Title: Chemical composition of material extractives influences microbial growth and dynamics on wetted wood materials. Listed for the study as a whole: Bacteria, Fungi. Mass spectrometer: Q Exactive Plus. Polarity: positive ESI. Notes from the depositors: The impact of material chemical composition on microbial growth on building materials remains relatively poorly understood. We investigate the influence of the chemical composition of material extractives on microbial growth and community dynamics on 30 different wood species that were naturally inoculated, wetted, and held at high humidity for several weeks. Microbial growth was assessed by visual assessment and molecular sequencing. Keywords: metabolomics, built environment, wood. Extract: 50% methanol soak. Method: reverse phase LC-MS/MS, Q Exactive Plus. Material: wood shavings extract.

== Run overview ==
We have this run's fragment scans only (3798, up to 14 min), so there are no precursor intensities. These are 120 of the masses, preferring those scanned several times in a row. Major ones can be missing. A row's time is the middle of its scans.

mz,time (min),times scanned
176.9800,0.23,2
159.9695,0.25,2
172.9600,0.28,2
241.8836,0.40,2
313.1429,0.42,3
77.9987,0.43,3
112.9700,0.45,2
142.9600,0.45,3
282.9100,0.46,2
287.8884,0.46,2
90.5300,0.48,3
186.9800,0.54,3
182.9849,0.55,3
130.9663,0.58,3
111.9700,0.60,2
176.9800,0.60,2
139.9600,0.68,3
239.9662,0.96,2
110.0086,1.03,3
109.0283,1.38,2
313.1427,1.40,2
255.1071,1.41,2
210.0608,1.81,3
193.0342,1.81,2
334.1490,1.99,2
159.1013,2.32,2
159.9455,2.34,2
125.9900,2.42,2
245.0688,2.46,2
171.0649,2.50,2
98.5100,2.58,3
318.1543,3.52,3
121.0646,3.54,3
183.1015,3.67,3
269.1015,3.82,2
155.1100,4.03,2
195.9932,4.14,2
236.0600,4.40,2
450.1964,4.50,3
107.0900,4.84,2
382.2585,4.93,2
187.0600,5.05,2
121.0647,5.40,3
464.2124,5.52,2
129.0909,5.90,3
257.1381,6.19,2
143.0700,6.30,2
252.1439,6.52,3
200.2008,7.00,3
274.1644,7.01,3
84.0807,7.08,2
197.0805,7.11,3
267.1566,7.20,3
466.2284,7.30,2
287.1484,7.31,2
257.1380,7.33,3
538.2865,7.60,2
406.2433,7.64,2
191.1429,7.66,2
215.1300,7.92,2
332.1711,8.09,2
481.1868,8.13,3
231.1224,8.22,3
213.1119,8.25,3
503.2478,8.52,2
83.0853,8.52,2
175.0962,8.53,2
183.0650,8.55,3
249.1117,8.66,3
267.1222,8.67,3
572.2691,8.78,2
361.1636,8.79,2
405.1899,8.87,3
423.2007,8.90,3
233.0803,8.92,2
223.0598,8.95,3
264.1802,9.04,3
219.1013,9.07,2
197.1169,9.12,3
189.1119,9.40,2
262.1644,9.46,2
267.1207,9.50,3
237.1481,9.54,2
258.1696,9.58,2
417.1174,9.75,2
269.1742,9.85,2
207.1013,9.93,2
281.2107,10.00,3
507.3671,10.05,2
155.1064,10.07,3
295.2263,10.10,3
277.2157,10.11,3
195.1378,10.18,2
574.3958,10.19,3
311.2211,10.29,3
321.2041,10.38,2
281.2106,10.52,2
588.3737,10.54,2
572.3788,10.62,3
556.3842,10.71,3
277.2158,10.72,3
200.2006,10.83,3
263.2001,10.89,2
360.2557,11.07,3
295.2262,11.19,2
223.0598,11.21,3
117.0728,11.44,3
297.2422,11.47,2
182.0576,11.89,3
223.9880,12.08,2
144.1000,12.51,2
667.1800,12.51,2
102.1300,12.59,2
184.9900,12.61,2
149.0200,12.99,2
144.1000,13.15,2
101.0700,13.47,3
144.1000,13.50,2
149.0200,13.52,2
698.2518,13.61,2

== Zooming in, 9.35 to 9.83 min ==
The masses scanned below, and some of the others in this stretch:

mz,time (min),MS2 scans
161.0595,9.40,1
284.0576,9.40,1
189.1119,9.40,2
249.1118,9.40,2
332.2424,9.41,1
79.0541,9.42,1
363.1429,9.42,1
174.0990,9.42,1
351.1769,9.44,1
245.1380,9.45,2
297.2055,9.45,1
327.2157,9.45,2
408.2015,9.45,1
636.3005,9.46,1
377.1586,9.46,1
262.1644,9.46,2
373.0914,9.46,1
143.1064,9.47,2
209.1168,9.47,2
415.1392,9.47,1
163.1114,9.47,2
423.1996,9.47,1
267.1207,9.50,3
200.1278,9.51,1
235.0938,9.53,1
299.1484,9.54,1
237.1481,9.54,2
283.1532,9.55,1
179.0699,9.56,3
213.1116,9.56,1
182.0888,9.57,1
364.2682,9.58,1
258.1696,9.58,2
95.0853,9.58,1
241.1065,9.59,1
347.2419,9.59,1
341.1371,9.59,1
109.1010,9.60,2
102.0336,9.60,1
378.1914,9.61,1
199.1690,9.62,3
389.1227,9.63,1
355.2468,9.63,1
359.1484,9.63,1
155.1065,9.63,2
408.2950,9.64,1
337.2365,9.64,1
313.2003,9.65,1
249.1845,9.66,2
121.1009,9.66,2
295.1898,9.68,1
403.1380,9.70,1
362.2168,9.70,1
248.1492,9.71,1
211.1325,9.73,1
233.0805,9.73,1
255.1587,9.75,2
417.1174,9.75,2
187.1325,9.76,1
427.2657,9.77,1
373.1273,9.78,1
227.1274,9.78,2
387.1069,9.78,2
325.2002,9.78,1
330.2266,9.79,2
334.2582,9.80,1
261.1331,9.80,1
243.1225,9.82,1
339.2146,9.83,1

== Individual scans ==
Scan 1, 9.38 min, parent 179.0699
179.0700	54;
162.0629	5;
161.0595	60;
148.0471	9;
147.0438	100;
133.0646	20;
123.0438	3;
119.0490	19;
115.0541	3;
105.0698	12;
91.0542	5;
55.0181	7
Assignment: [M+H]+, C10H10O3, COc1cc(C=CC=O)ccc1O, Coniferyl aldehyde [level 2]. Compound class: Benzenoids > Phenols.
Fragment ions:
  179.0700 = precursor
  161.0595 = C10H9O2+ (loss of H2O)
  147.0438 = C9H7O2+ coumaroyl acylium
  133.0646 = C9H9O+ (loss of CH2O2)
  123.0438 = C7H7O2+ from *c1ccc(O)c(OC)c1
  119.0490 = C8H7O+ (loss of C2H4O2)
  115.0541 = C9H7+ (loss of CH2O2 + H2O)
  105.0698 = C8H9+ (loss of C2H2O3)
  91.0542 = C7H7+ benzyl/tropylium
  55.0181 = C3H3O+

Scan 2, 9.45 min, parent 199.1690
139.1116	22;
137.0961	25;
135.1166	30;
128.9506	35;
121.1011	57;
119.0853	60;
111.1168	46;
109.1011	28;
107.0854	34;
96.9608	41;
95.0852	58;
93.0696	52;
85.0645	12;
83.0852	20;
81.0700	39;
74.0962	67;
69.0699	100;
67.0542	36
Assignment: Ion C12H23O2+, likely [M+H]+ of C12H22O2; structure open.
Structure candidates for C12H22O2 [M+H]+, most likely first:
  Allyl nonanoate, C=CCOC(=O)CCCCCCCC: 0.15
  oct-7-enyl butanoate, C=CCCCCCCOC(=O)CCC: 0.07
  something else: 0.78
Fragment ions:
  139.1116 = C9H15O+ (loss of C3H8O)
  137.0961 = C9H13O+
  135.1166 = C10H15+
  121.1011 = C9H13+
  119.0853 = C9H11+
  111.1168 = C8H15+ (loss of C4H8O2)
  109.1011 = C8H13+ (loss of C4H10O2)
  107.0854 = C8H11+
  95.0852 = C7H11+
  93.0696 = C7H9+
  85.0645 = C5H9O+
  83.0852 = C6H11+
  81.0700 = C6H9+
  69.0699 = C5H9+
  67.0542 = C5H7+

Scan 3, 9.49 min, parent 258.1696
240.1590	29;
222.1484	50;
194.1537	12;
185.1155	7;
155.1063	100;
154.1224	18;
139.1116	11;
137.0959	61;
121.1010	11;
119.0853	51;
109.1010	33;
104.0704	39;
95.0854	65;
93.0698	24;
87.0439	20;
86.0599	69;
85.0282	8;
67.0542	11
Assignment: Ion C13H24NO4+, likely [M+H]+ of C13H23NO4; structure open.
Fragment ions:
  240.1590 = C13H22NO3+ (loss of H2O)
  222.1484 = C13H20NO2+ (loss of 2 H2O)
  194.1537 = C12H20NO+ (loss of CH2O2 + H2O)
  155.1063 = C9H15O2+
  154.1224 = C9H16NO+
  139.1116 = C9H15O+
  137.0959 = C9H13O+
  121.1010 = C9H13+
  119.0853 = C9H11+
  109.1010 = C8H13+
  104.0704 = C4H10NO2+
  95.0854 = C7H11+
  93.0698 = C7H9+
  87.0439 = C4H7O2+
  86.0599 = C4H8NO+
  85.0282 = C4H5O2+
  67.0542 = C5H7+

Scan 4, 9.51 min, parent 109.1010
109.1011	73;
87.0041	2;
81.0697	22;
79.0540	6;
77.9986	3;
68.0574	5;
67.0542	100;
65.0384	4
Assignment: Composition C8H13+; not identified further.
Fragment ions:
  109.1011 = precursor
  81.0697 = C6H9+ (loss of C2H4)
  79.0540 = C6H7+ (loss of C2H6)
  67.0542 = C5H7+ (loss of C3H6)

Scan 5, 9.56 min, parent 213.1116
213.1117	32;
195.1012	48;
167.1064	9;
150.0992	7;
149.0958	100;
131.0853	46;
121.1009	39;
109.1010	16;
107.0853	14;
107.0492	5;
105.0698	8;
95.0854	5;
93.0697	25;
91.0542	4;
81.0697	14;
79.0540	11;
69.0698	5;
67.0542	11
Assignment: Composition C11H17O4+; not identified further. May be an in-source fragment.
Fragment ions:
  213.1117 = precursor
  195.1012 = C11H15O3+ (loss of H2O)
  167.1064 = C10H15O2+ (loss of CH2O2)
  149.0958 = C10H13O+ (loss of CH2O2 + H2O)
  131.0853 = C10H11+
  121.1009 = C9H13+ (loss of C2H4O4)
  109.1010 = C8H13+
  107.0853 = C8H11+
  107.0492 = C7H7O+
  105.0698 = C8H9+
  95.0854 = C7H11+
  93.0697 = C7H9+
  91.0542 = C7H7+
  81.0697 = C6H9+
  79.0540 = C6H7+
  69.0698 = C5H9+
  67.0542 = C5H7+

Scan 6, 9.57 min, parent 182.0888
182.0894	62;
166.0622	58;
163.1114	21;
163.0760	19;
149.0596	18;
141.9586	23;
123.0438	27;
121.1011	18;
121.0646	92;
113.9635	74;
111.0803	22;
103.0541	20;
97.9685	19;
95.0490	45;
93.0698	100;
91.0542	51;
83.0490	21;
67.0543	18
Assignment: Low-mass fragments fit 121.1011 C9H13+, 83.0490 C5H7O+. No confident formula. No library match.

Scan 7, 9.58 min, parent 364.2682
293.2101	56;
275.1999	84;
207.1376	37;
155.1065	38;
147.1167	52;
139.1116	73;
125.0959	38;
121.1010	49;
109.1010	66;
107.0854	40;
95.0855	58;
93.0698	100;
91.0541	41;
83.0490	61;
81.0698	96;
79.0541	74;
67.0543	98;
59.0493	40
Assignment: Ion C18H38NO6+, likely [M+NH4]+ of C18H34O6; structure open.
Fragment ions:
  293.2101 = C18H29O3+
  275.1999 = C18H27O2+
  155.1065 = C9H15O2+
  147.1167 = C11H15+
  139.1116 = C9H15O+
  125.0959 = C8H13O+
  121.1010 = C9H13+
  109.1010 = C8H13+
  107.0854 = C8H11+
  95.0855 = C7H11+
  93.0698 = C7H9+
  91.0541 = C7H7+
  83.0490 = C5H7O+
  81.0698 = C6H9+
  79.0541 = C6H7+
  67.0543 = C5H7+
  59.0493 = C3H7O+

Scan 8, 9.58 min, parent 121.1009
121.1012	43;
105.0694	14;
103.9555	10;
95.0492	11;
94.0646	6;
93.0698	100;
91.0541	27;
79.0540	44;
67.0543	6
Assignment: Composition C9H13+; not identified further.
Fragment ions:
  121.1012 = precursor
  105.0694 = C8H9+ (loss of CH4)
  93.0698 = C7H9+ (loss of C2H4)
  91.0541 = C7H7+ (loss of C2H6)
  79.0540 = C6H7+ (loss of C3H6)
  67.0543 = C5H7+ (loss of C4H6)

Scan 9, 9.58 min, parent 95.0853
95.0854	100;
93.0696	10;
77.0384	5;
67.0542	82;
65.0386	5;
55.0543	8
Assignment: Composition C7H11+; not identified further.
Fragment ions:
  95.0854 = precursor
  67.0542 = C5H7+ (loss of C2H4)
  65.0386 = C5H5+ (loss of C2H6)
  55.0543 = C4H7+ (loss of C3H4)

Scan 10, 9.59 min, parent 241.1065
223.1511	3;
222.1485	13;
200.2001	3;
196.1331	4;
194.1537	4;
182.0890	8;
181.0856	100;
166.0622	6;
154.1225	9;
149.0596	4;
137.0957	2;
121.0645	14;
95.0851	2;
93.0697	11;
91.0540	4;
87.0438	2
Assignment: Ion C12H17O5+, likely [M+H]+ of C12H16O5; structure open.
Fragment ions:
  181.0856 = C10H13O3+ (loss of C2H4O2)
  149.0596 = C9H9O2+ (loss of C3H8O3)
  121.0645 = C8H9O+
  93.0697 = C7H9+

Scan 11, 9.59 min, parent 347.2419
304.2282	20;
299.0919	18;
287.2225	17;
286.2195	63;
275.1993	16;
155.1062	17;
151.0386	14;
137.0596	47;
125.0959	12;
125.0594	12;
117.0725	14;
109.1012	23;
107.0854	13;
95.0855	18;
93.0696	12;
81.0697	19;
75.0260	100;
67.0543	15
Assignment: Best ion formula, uncertain: C18H35O6+.
Fragment ions:
  275.1993 = C18H27O2+
  155.1062 = C9H15O2+
  151.0386 = C8H7O3+
  137.0596 = C8H9O2+
  125.0959 = C8H13O+
  125.0594 = C7H9O2+
  109.1012 = C8H13+
  107.0854 = C8H11+
  95.0855 = C7H11+
  93.0696 = C7H9+
  81.0697 = C6H9+
  67.0543 = C5H7+

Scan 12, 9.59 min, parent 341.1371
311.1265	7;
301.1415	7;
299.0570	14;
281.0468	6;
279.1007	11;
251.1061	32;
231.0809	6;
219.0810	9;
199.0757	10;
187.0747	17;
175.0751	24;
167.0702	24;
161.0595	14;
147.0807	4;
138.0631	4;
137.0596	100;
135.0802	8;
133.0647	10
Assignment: Composition C20H21O5+; not identified further.
Fragment ions:
  311.1265 = C19H19O4+ (loss of CH2O)
  279.1007 = C18H15O3+ (loss of C2H6O2)
  251.1061 = C17H15O2+ (loss of C3H6O3)
  231.0809 = C17H11O+
  219.0810 = C16H11O+
  199.0757 = C13H11O2+
  187.0747 = C12H11O2+
  175.0751 = C11H11O2+
  167.0702 = C9H11O3+
  161.0595 = C10H9O2+
  137.0596 = C8H9O2+
  135.0802 = C9H11O+
  133.0647 = C9H9O+

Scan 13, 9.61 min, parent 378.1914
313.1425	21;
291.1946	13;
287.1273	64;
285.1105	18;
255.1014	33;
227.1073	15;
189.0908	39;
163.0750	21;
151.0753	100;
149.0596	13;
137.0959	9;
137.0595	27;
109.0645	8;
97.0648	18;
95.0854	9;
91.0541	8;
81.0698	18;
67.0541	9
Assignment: Tentatively Dihydrodehydrodiconiferyl alcohol, COc1cc(C2Oc3c(OC)cc(CCCO)cc3C2CO)ccc1O or a related isomer (C20H24O6, [M+NH4]+).
Structure candidates for C20H24O6 [M+NH4]+, most likely first:
  Dihydrodehydrodiconiferyl alcohol, COc1cc(C2Oc3c(OC)cc(CCCO)cc3C2CO)ccc1O: 0.34
  COc1cc(C2Oc3c(OC)cc(C(O)C(C)O)cc3C2C)ccc1O: 0.06
  something else: 0.60
Fragment ions:
  313.1425 = C19H21O4+
  291.1946 = C18H27O3+ (loss of C2HNO3)
  287.1273 = C17H19O4+ (loss of C3H9NO2)
  285.1105 = C17H17O4+
  227.1073 = C15H15O2+
  189.0908 = C12H13O2+
  163.0750 = C10H11O2+
  151.0753 = C9H11O2+
  149.0596 = C9H9O2+
  137.0959 = C9H13O+
  137.0595 = C8H9O2+
  109.0645 = C7H9O+
  97.0648 = C6H9O+
  95.0854 = C7H11+
  91.0541 = C7H7+
  81.0698 = C6H9+
  67.0541 = C5H7+

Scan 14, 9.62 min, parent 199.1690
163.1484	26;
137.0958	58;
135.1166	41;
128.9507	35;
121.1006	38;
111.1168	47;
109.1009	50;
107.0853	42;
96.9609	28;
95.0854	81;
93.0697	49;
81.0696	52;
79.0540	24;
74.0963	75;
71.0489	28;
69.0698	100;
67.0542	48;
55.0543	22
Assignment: Ion C12H23O2+, likely [M+H]+ of C12H22O2; structure open.
Fragment ions:
  163.1484 = C12H19+ (loss of 2 H2O)
  137.0958 = C9H13O+
  135.1166 = C10H15+
  121.1006 = C9H13+
  111.1168 = C8H15+ (loss of C4H8O2)
  109.1009 = C8H13+ (loss of C4H10O2)
  107.0853 = C8H11+
  95.0854 = C7H11+
  93.0697 = C7H9+
  81.0696 = C6H9+
  79.0540 = C6H7+
  71.0489 = C4H7O+
  69.0698 = C5H9+
  67.0542 = C5H7+
  55.0543 = C4H7+

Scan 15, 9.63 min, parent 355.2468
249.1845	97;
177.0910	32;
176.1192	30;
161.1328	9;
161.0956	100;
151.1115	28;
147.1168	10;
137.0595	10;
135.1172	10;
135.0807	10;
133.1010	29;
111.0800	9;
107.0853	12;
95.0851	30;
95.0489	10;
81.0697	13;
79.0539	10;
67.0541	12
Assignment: Best ion formula, uncertain: C20H35O5+.
Fragment ions:
  249.1845 = C16H25O2+
  177.0910 = C11H13O2+
  176.1192 = C12H16O+•
  161.1328 = C12H17+
  161.0956 = C11H13O+
  151.1115 = C10H15O+
  147.1168 = C11H15+
  137.0595 = C8H9O2+
  135.1172 = C10H15+
  135.0807 = C9H11O+
  133.1010 = C10H13+
  111.0800 = C7H11O+
  107.0853 = C8H11+
  95.0851 = C7H11+
  95.0489 = C6H7O+
  81.0697 = C6H9+
  79.0539 = C6H7+
  67.0541 = C5H7+

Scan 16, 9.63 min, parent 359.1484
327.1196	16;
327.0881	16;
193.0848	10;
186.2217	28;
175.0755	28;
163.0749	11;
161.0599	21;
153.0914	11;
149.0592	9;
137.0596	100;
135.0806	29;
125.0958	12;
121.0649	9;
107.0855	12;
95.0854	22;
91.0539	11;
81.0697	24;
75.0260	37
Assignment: Ion C20H23O6+, likely [M+H]+ of C20H22O6; structure open.
Structure candidates, most likely first:
  COc1cc(C(O)C(CO)Oc2ccc(C=CCO)cc2OC)ccc1O as [M+H-H2O]+: 0.07
  Dehydrodiconiferyl alcohol, COc1cc(C2Oc3c(OC)cc(C=CCO)cc3C2CO)ccc1O as [M+H]+: 0.06
  something else: 0.87
Fragment ions:
  193.0848 = C11H13O3+
  175.0755 = C11H11O2+
  163.0749 = C10H11O2+
  161.0599 = C10H9O2+
  153.0914 = C9H13O2+
  149.0592 = C9H9O2+
  137.0596 = C8H9O2+
  135.0806 = C9H11O+
  125.0958 = C8H13O+
  121.0649 = C8H9O+
  107.0855 = C8H11+
  95.0854 = C7H11+
  91.0539 = C7H7+
  81.0697 = C6H9+

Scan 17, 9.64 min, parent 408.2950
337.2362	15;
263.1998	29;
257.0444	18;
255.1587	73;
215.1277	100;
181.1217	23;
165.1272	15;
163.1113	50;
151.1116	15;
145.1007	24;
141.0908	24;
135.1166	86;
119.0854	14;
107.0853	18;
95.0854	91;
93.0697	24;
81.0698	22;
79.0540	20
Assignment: Candidate ion formulas, none certain: C20H42NO7+, score 0.55. The first would be C20H38O7 as [M+NH4]+. Assuming C20H42NO7+: assigned ions: 337.2362 C20H33O4+, 263.1998 C17H27O2+, 215.1277 C11H19O4+, 181.1217 C11H17O2+, 165.1272 C11H17O+, 163.1113 C11H15O+, 151.1116 C10H15O+, 145.1007 C11H13+, 141.0908 C8H13O2+, 135.1166 C10H15+, 119.0854 C9H11+, 107.0853 C8H11+, 95.0854 C7H11+, 93.0697 C7H9+, 81.0698 C6H9+, 79.0540 C6H7+. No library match.

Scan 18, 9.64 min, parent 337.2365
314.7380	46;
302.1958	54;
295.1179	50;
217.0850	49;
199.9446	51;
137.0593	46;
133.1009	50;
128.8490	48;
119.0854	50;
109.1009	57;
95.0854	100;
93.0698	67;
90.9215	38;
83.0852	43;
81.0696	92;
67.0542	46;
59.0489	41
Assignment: Composition C20H33O4+; not identified further.
Fragment ions:
  137.0593 = C8H9O2+
  133.1009 = C10H13+
  119.0854 = C9H11+
  109.1009 = C8H13+
  95.0854 = C7H11+
  93.0698 = C7H9+
  83.0852 = C6H11+
  81.0696 = C6H9+
  67.0542 = C5H7+
  59.0489 = C3H7O+

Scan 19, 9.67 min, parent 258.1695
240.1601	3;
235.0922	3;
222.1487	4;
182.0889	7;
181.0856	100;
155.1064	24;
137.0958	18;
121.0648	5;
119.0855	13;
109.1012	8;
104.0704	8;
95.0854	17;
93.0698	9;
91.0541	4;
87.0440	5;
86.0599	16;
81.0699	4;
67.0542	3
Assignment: Best ion formula, uncertain: C13H24NO4+.
Fragment ions:
  181.0856 = C10H13O3+
  155.1064 = C9H15O2+
  137.0958 = C9H13O+
  121.0648 = C8H9O+
  119.0855 = C9H11+
  109.1012 = C8H13+
  95.0854 = C7H11+
  93.0698 = C7H9+
  91.0541 = C7H7+
  87.0440 = C4H7O2+
  81.0699 = C6H9+

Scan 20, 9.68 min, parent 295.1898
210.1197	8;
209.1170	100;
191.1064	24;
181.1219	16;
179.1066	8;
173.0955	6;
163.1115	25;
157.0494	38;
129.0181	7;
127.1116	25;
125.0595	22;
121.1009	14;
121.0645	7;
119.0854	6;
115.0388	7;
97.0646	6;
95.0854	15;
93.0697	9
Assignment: Ion C17H27O4+, likely [M+H]+ of C17H26O4; structure open.
Fragment ions:
  209.1170 = C12H17O3+ (loss of C5H10O)
  191.1064 = C12H15O2+
  181.1219 = C11H17O2+
  179.1066 = C11H15O2+
  163.1115 = C11H15O+
  157.0494 = C7H9O4+
  129.0181 = C5H5O4+
  127.1116 = C8H15O+
  125.0595 = C7H9O2+
  121.1009 = C9H13+
  121.0645 = C8H9O+
  119.0854 = C9H11+
  115.0388 = C5H7O3+
  97.0646 = C6H9O+
  95.0854 = C7H11+
  93.0697 = C7H9+

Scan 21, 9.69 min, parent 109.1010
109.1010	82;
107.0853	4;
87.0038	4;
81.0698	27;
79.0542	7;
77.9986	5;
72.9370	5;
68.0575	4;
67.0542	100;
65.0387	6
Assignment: Composition C8H13+; not identified further.
Fragment ions:
  109.1010 = precursor
  81.0698 = C6H9+ (loss of C2H4)
  79.0542 = C6H7+ (loss of C2H6)
  67.0542 = C5H7+ (loss of C3H6)
  65.0387 = C5H5+ (loss of C3H8)

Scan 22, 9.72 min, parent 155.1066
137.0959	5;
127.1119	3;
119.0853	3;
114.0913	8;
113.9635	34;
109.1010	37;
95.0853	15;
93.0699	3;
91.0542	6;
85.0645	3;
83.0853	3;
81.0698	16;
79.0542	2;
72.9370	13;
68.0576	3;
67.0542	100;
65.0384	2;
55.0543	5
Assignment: Ion C9H15O2+, likely [M+H]+ of C9H14O2; structure open.
Fragment ions:
  137.0959 = C9H13O+ (loss of H2O)
  109.1010 = C8H13+ (loss of CH2O2)
  95.0853 = C7H11+ (loss of C2H4O2)
  91.0542 = C7H7+
  81.0698 = C6H9+ (loss of C3H6O2)
  67.0542 = C5H7+ (loss of C4H8O2)
  55.0543 = C4H7+

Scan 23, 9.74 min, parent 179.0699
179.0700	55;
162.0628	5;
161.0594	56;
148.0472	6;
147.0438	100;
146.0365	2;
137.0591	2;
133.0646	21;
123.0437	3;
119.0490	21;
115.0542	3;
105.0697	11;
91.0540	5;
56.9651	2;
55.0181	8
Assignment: Level 2: Coniferyl aldehyde | C10H10O3 | [M+H]+ | COc1cc(C=CC=O)ccc1O. Compound class: Benzenoids > Phenols.
Fragment ions:
  179.0700 = precursor
  161.0594 = C10H9O2+ (loss of H2O)
  147.0438 = C9H7O2+ coumaroyl acylium
  137.0591 = C8H9O2+ (loss of C2H2O)
  133.0646 = C9H9O+ (loss of CH2O2)
  123.0437 = C7H7O2+ from *c1ccc(O)c(OC)c1
  119.0490 = C8H7O+ (loss of C2H4O2)
  115.0542 = C9H7+ (loss of CH2O2 + H2O)
  105.0697 = C8H9+ (loss of C2H2O3)
  91.0540 = C7H7+ benzyl/tropylium
  55.0181 = C3H3O+

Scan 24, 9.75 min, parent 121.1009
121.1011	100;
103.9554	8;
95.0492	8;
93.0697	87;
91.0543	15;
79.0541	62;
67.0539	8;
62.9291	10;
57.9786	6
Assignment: Composition C9H13+; not identified further.
Fragment ions:
  121.1011 = precursor
  93.0697 = C7H9+ (loss of C2H4)
  91.0543 = C7H7+ (loss of C2H6)
  79.0541 = C6H7+ (loss of C3H6)
  67.0539 = C5H7+ (loss of C4H6)

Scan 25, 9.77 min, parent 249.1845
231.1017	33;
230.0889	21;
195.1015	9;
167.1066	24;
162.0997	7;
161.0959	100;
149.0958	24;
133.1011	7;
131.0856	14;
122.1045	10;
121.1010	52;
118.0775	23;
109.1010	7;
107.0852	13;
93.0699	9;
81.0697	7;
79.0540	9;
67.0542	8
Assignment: Composition C16H25O2+; not identified further.
Fragment ions:
  167.1066 = C10H15O2+ (loss of C6H10)
  161.0959 = C11H13O+ (loss of C5H12O)
  149.0958 = C10H13O+
  133.1011 = C10H13+
  131.0856 = C10H11+
  121.1010 = C9H13+
  118.0775 = C9H10+•
  109.1010 = C8H13+
  107.0852 = C8H11+
  93.0699 = C7H9+
  81.0697 = C6H9+
  79.0540 = C6H7+
  67.0542 = C5H7+

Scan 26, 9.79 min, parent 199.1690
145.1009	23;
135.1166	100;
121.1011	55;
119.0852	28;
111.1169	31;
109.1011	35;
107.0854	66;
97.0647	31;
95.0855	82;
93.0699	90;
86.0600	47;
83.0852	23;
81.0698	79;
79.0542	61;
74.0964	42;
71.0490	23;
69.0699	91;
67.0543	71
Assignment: Composition C12H23O2+; not identified further.
Fragment ions:
  135.1166 = C10H15+
  121.1011 = C9H13+
  119.0852 = C9H11+
  111.1169 = C8H15+ (loss of C4H8O2)
  109.1011 = C8H13+ (loss of C4H10O2)
  107.0854 = C8H11+
  97.0647 = C6H9O+
  95.0855 = C7H11+
  93.0699 = C7H9+
  83.0852 = C6H11+
  81.0698 = C6H9+
  79.0542 = C6H7+
  71.0490 = C4H7O+
  69.0699 = C5H9+
  67.0543 = C5H7+

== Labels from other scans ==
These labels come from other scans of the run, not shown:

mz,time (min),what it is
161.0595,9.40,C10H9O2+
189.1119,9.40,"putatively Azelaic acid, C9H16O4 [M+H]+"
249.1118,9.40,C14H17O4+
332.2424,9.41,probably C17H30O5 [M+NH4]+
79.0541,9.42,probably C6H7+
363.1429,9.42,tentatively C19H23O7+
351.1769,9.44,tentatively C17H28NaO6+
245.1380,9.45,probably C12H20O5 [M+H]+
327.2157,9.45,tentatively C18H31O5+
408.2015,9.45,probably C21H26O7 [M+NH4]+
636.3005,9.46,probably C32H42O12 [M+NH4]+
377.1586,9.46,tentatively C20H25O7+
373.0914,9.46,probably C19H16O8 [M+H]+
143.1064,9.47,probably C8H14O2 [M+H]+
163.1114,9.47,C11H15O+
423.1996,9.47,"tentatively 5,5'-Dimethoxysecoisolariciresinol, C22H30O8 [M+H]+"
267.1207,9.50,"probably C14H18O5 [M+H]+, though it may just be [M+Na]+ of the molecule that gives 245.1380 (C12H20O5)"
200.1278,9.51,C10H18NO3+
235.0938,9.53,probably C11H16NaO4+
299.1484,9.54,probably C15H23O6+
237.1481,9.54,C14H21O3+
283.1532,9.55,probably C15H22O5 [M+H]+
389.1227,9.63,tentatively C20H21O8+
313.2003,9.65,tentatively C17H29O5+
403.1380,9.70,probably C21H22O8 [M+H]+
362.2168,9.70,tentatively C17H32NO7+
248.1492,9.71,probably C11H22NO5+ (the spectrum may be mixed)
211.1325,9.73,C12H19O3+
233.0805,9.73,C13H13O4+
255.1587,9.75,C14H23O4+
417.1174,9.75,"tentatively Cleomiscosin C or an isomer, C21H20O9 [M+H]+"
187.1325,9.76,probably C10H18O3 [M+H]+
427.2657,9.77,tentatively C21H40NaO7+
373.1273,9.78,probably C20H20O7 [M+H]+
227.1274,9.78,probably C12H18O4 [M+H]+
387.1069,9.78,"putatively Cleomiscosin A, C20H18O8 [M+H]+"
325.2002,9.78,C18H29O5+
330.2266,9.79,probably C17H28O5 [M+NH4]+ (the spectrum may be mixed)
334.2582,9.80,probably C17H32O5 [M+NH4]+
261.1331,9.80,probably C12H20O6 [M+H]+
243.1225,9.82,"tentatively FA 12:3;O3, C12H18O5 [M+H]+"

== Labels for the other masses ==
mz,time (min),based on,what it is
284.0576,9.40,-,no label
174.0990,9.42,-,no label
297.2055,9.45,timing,probably [M+H-H2O]+ of the molecule that gives 332.2424 (C17H30O5)
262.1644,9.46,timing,probably [M+NH4]+ of the molecule that gives 245.1380 (C12H20O5)
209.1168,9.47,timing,probably [M+H-2H2O]+ of the molecule that gives 245.1380 (C12H20O5)
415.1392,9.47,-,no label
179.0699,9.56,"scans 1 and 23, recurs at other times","putatively Coniferyl aldehyde, C10H10O3 [M+H]+ (perhaps background, or a peak's tail)"
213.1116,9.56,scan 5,C11H17O4+
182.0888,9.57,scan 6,no label
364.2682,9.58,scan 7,probably C18H34O6 [M+NH4]+
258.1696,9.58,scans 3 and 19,probably C13H23NO4 [M+H]+
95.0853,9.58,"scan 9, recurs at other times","C7H11+ (perhaps background, or a peak's tail)"
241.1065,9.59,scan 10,probably C12H16O5 [M+H]+
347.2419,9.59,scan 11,tentatively C18H35O6+
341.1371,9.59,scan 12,C20H21O5+
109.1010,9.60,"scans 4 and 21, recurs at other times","C8H13+ (perhaps background, or a peak's tail)"
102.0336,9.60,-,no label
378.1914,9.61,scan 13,"tentatively Dihydrodehydrodiconiferyl alcohol or an isomer, C20H24O6 [M+NH4]+"
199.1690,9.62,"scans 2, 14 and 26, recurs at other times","probably C12H22O2 [M+H]+ (perhaps background, or a peak's tail)"
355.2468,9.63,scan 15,tentatively C20H35O5+
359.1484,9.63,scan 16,probably C20H22O6 [M+H]+
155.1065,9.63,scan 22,probably C9H14O2 [M+H]+
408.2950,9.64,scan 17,no label
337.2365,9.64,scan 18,C20H33O4+
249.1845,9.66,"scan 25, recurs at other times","C16H25O2+ (perhaps background, or a peak's tail)"
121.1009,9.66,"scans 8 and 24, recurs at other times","C9H13+ (perhaps background, or a peak's tail)"
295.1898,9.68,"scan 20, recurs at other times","probably C17H26O4 [M+H]+ (perhaps background, or a peak's tail)"
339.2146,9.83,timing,probably [M+Na]+ of the molecule that gives 334.2582 (C17H32O5)

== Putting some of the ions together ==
- At 9.41 min, 2 masses probably come from one molecule, C17H30O5: 332.2424 [M+NH4]+ and 297.2055 [M+H-H2O]+.
- At 9.45 min, 3 masses probably come from one molecule, C12H20O5: 245.1380 [M+H]+, 262.1644 [M+NH4]+ and 209.1168 [M+H-2H2O]+.
- At 9.80 min, 2 masses probably come from one molecule, C17H32O5: 334.2582 [M+NH4]+ and 339.2146 [M+Na]+.